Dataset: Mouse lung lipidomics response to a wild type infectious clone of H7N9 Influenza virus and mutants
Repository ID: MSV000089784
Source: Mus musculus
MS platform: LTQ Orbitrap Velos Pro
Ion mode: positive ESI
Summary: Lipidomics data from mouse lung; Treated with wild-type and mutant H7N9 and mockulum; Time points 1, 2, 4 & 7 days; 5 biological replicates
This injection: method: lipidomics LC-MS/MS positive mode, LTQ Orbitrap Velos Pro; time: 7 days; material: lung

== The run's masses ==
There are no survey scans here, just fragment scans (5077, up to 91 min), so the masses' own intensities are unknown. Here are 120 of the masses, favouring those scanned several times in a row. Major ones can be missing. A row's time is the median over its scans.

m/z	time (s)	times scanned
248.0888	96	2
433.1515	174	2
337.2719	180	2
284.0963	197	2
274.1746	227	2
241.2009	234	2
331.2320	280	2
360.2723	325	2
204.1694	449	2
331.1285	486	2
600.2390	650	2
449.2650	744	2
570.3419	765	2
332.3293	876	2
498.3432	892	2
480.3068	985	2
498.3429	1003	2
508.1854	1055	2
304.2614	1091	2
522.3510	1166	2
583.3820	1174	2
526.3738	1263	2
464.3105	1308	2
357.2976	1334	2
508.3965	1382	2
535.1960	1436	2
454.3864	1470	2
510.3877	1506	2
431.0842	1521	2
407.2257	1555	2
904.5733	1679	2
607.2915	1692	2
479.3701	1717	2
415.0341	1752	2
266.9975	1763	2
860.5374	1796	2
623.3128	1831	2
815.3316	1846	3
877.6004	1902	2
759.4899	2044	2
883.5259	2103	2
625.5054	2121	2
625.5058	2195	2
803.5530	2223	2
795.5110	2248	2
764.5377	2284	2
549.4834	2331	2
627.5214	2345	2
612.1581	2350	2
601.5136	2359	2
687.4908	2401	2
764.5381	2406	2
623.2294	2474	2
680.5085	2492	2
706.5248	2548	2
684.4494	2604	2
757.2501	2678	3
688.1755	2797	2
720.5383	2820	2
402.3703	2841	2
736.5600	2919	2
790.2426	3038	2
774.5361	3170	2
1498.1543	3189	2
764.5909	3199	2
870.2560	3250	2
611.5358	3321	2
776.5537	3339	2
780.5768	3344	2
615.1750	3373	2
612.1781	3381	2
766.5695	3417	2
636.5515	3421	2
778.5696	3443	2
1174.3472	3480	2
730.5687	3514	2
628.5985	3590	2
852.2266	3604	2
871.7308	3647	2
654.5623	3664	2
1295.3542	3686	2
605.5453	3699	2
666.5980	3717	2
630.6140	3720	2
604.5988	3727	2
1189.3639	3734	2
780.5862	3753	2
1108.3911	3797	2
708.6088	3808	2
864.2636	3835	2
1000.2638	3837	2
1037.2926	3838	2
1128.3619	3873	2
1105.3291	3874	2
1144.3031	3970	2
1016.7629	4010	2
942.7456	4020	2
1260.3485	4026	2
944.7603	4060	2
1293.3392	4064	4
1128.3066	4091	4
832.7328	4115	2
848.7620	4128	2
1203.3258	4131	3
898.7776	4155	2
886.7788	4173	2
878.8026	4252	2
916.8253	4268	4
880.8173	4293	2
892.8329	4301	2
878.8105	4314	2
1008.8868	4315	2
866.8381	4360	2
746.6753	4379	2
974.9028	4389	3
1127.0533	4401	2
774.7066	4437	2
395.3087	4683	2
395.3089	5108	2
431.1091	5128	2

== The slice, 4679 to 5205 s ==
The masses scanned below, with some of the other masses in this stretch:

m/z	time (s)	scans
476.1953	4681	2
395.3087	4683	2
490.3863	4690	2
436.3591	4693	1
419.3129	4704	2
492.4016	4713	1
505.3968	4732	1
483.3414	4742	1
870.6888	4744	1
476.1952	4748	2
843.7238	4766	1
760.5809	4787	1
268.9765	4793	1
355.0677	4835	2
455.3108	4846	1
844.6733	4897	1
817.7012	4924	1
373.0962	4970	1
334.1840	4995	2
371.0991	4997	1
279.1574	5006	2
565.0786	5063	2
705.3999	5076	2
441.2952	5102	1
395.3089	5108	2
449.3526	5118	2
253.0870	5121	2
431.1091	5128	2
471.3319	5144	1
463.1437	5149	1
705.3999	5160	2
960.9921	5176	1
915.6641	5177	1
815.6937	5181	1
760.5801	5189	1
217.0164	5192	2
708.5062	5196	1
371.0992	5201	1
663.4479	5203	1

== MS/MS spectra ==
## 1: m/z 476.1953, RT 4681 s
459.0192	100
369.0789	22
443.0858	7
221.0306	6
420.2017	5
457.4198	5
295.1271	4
Likely siloxane background ion. A better scan would help confirm this. Confidence 0.93.

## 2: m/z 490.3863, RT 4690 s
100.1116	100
Composition C30H52NO4+; not identified further. Confidence 0.92.
Fragment ions: 100.1116 = C6H14N+
Chance of each structure for C30H51NO4 [M+H]+: CC(CCC(=O)NC1CCCCC1)C1CCC2C3C(O)CC4CC(O)CCC4(C)C3CC(O)C12C (11%); COC(=O)C(CC(C)C)NCC1CCC2(C)C(C1)C(C)CC1C2CCC2(C)C1CCC21OCCO1 (5%); none of these (84%)

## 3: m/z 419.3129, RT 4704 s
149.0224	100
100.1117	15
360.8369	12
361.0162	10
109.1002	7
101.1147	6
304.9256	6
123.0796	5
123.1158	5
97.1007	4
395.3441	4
Ion C26H43O4+, likely [M+H]+ of C26H42O4; structure open. Confidence 0.97. Likely class: Benzene and substituted derivatives.
Fragment ions: 149.0224 = C8H5O3+; 123.1158 = C9H15+; 123.0796 = C8H11O+; 109.1002 = C8H13+; 97.1007 = C7H13+

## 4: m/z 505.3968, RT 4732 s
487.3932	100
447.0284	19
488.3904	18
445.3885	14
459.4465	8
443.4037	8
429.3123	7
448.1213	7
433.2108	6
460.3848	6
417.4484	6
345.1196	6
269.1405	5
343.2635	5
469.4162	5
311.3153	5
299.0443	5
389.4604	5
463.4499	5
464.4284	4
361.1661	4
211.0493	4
Best ion formula, uncertain: C30H53N2O4+.

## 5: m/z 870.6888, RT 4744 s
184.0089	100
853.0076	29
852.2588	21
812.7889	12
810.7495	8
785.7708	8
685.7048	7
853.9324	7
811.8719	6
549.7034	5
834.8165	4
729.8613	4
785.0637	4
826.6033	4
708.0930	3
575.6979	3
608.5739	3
Best ion formula, uncertain: C50H97NO8P+.

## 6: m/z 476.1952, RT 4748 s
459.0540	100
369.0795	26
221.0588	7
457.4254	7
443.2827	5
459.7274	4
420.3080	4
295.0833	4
Likely siloxane background ion. A better scan would help confirm this. Confidence 0.93.

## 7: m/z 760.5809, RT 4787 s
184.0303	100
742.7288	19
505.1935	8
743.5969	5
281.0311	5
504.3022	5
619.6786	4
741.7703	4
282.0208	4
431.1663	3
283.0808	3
Composition C42H83NO8P+; not identified further. Confidence 0.97. Likely class: Glycerophospholipids.

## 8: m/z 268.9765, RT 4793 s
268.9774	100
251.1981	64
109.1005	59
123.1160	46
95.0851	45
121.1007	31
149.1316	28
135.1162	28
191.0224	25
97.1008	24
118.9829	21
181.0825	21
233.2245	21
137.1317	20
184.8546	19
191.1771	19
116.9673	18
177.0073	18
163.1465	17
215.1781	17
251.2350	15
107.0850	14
Formula: undetermined. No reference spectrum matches.

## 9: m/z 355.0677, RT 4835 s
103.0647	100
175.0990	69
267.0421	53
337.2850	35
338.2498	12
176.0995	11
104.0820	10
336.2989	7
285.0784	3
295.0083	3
Likely siloxane background ion. A better scan would help confirm this. Confidence 0.93.

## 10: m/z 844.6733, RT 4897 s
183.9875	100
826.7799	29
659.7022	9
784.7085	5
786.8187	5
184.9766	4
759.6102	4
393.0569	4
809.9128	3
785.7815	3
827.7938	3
Best ion formula, uncertain: C48H95NO8P+.

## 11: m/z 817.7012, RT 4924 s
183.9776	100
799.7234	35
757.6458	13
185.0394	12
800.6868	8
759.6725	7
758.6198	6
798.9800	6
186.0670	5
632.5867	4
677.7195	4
Best ion formula, uncertain: C47H96N2O6P+. The selected precursor is its M+2 isotope peak.

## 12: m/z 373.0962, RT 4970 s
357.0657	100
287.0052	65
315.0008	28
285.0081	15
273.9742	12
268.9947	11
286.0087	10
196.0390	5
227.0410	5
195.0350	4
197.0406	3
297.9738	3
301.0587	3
Tentative formulas, best first: C13H17N4O9+, score 0.09. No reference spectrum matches.

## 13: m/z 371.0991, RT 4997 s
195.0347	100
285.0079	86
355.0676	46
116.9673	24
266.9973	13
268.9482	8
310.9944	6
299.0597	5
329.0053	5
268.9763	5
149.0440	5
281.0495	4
Likely siloxane background ion. Confidence 0.95.

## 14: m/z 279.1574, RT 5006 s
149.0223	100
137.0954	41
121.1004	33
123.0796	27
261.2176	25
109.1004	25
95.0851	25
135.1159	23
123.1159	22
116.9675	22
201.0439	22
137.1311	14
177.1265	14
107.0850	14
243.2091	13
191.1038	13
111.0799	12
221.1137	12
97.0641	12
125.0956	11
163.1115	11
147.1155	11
Ion C16H23O4+, likely [M+H]+ of C16H22O4; structure open. Confidence 0.95. Likely class: Benzene and substituted derivatives.
Fragment ions: 177.1265 = C12H17O+; 163.1115 = C11H15O+; 149.0223 = C8H5O3+; 147.1155 = C11H15+; 137.1311 = C10H17+; 137.0954 = C9H13O+; 135.1159 = C10H15+; 125.0956 = C8H13O+; 123.1159 = C9H15+; 123.0796 = C8H11O+; 121.1004 = C9H13+; 111.0799 = C7H11O+; 109.1004 = C8H13+; 107.0850 = C8H11+; 97.0641 = C6H9O+; 95.0851 = C7H11+

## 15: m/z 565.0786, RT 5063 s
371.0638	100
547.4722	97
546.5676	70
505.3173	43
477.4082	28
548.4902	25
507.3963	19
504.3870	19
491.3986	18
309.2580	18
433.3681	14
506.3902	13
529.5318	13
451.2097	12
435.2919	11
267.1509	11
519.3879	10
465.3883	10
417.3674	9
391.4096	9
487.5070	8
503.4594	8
Tentatively dTDP-D-glucose, Cc1cn(C2CC(O)C(COP(=O)(O)OP(=O)(O)OC3OC(CO)C(O)C(O)C3O)O2)c(=O)[nH]c1=O or a related isomer (C16H26N2O16P2, [M+H]+).

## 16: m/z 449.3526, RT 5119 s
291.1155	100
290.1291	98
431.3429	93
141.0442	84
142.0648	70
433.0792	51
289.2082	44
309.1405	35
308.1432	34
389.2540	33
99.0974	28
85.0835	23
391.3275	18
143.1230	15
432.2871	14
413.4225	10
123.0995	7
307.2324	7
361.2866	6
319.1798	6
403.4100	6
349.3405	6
Precursor loses H2O to 431.3429. Low-mass fragments fit 142.0648 C10H8N+, 141.0442 C9H5N2+. Formula: undetermined. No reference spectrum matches.

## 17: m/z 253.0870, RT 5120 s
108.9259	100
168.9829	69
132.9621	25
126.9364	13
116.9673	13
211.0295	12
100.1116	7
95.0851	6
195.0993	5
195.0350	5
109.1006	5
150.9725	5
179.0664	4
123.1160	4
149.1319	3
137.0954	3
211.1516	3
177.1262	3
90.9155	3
Low-mass fragments fit 109.1006 C8H13+, 95.0851 C7H11+. Formula: undetermined. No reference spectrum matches.

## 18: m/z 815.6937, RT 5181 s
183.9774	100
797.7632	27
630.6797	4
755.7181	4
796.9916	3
Best ion formula, uncertain: C47H96N2O6P+. Much of the strong signal is not assigned to this ion.

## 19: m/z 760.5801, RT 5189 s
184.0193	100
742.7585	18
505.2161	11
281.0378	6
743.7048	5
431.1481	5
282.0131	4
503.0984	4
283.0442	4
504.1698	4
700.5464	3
Best ion formula, uncertain: C42H83NO8P+. Much of the strong signal is not assigned to this ion.

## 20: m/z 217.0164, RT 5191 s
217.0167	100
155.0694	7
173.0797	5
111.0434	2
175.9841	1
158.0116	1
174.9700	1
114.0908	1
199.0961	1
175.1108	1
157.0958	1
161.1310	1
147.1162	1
Precursor loses C3H6 to 174.9700. Low-mass fragments fit 111.0434 C6H7O2+. Formula: undetermined. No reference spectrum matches.

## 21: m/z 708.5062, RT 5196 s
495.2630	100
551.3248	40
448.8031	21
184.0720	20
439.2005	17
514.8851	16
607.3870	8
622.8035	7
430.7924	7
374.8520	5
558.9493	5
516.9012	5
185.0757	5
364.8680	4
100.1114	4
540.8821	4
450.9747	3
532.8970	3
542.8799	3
Tentative formulas, best first: C44H71NO4P+, score 0.14. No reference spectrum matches.

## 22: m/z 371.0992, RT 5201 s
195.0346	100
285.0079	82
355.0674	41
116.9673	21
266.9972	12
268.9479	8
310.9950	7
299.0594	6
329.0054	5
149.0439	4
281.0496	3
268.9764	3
Likely siloxane background ion. Confidence 0.95.

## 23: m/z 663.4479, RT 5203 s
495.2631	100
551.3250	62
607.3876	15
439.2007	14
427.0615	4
Likely Tris(2,4-di-tert-butylphenyl)phosphate, CC(C)(C)c1ccc(OP(=O)(Oc2ccc(C(C)(C)C)cc2C(C)(C)C)Oc2ccc(C(C)(C)C)cc2C(C)(C)C)c(C(C)(C)C)c1 (C42H63O4P, [M+H]+). Confidence 0.80. Likely class: Organic phosphoric acids and derivatives.
Fragment ions: 607.3876 = C38H56O4P+; 551.3250 = C34H48O4P+; 495.2631 = C30H40O4P+; 439.2007 = C26H32O4P+
Chance of each structure for C42H63O4P [M+H]+: Tris(2,4-di-tert-butylphenyl)phosphate, CC(C)(C)c1ccc(OP(=O)(Oc2ccc(C(C)(C)C)cc2C(C)(C)C)Oc2ccc(C(C)(C)C)cc2C(C)(C)C)c(C(C)(C)C)c1 (80%); tris(3,5-ditert-butylphenyl) phosphate, CC(C)(C)c1cc(OP(=O)(Oc2cc(C(C)(C)C)cc(C(C)(C)C)c2)Oc2cc(C(C)(C)C)cc(C(C)(C)C)c2)cc(C(C)(C)C)c1 (4%); none of these (16%)

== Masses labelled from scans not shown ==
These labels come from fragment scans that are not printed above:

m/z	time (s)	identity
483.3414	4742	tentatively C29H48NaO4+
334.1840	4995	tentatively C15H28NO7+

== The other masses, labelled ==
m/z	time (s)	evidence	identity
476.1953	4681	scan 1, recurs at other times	probably a siloxane background ion (perhaps background, or a peak's tail)
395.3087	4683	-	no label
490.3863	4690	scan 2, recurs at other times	C30H52NO4+ (perhaps background, or a peak's tail)
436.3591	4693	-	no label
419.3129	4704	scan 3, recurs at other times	probably C26H42O4 [M+H]+ (perhaps background, or a peak's tail)
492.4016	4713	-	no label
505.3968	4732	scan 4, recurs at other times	tentatively C30H53N2O4+ (perhaps background, or a peak's tail)
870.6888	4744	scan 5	tentatively C50H97NO8P+
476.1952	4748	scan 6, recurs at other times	probably a siloxane background ion (perhaps background, or a peak's tail)
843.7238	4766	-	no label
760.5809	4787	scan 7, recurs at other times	C42H83NO8P+ (perhaps background, or a peak's tail)
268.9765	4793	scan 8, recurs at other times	no label (perhaps background, or a peak's tail)
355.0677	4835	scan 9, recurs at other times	probably a siloxane background ion (perhaps background, or a peak's tail)
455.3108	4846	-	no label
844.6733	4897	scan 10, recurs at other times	tentatively C48H95NO8P+ (perhaps background, or a peak's tail)
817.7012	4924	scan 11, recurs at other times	perhaps an isotope peak of C47H96N2O6P+ (perhaps background, or a peak's tail)
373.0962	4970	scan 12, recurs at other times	no label (perhaps background, or a peak's tail)
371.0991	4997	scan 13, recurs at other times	probably a siloxane background ion (perhaps background, or a peak's tail)
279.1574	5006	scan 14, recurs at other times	probably C16H22O4 [M+H]+ (perhaps background, or a peak's tail)
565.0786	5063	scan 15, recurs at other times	tentatively dTDP-D-glucose or an isomer, C16H26N2O16P2 [M+H]+ (perhaps background, or a peak's tail)
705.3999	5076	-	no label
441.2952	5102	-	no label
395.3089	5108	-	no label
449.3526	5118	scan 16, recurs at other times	no label (perhaps background, or a peak's tail)
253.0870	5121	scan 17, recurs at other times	no label (perhaps background, or a peak's tail)
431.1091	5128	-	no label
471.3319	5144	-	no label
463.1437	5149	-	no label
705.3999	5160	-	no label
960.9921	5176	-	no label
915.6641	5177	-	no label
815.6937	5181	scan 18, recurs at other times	tentatively C47H96N2O6P+ (the spectrum may be mixed) (perhaps background, or a peak's tail)
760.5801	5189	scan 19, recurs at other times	tentatively C42H83NO8P+ (the spectrum may be mixed) (perhaps background, or a peak's tail)
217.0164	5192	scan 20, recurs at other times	no label (perhaps background, or a peak's tail)
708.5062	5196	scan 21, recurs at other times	no label (perhaps background, or a peak's tail)
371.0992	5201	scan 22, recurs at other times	probably a siloxane background ion (perhaps background, or a peak's tail)
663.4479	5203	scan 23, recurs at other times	likely Tris(2,4-di-tert-butylphenyl)phosphate, C42H63O4P [M+H]+, usually a lab contaminant (perhaps background, or a peak's tail)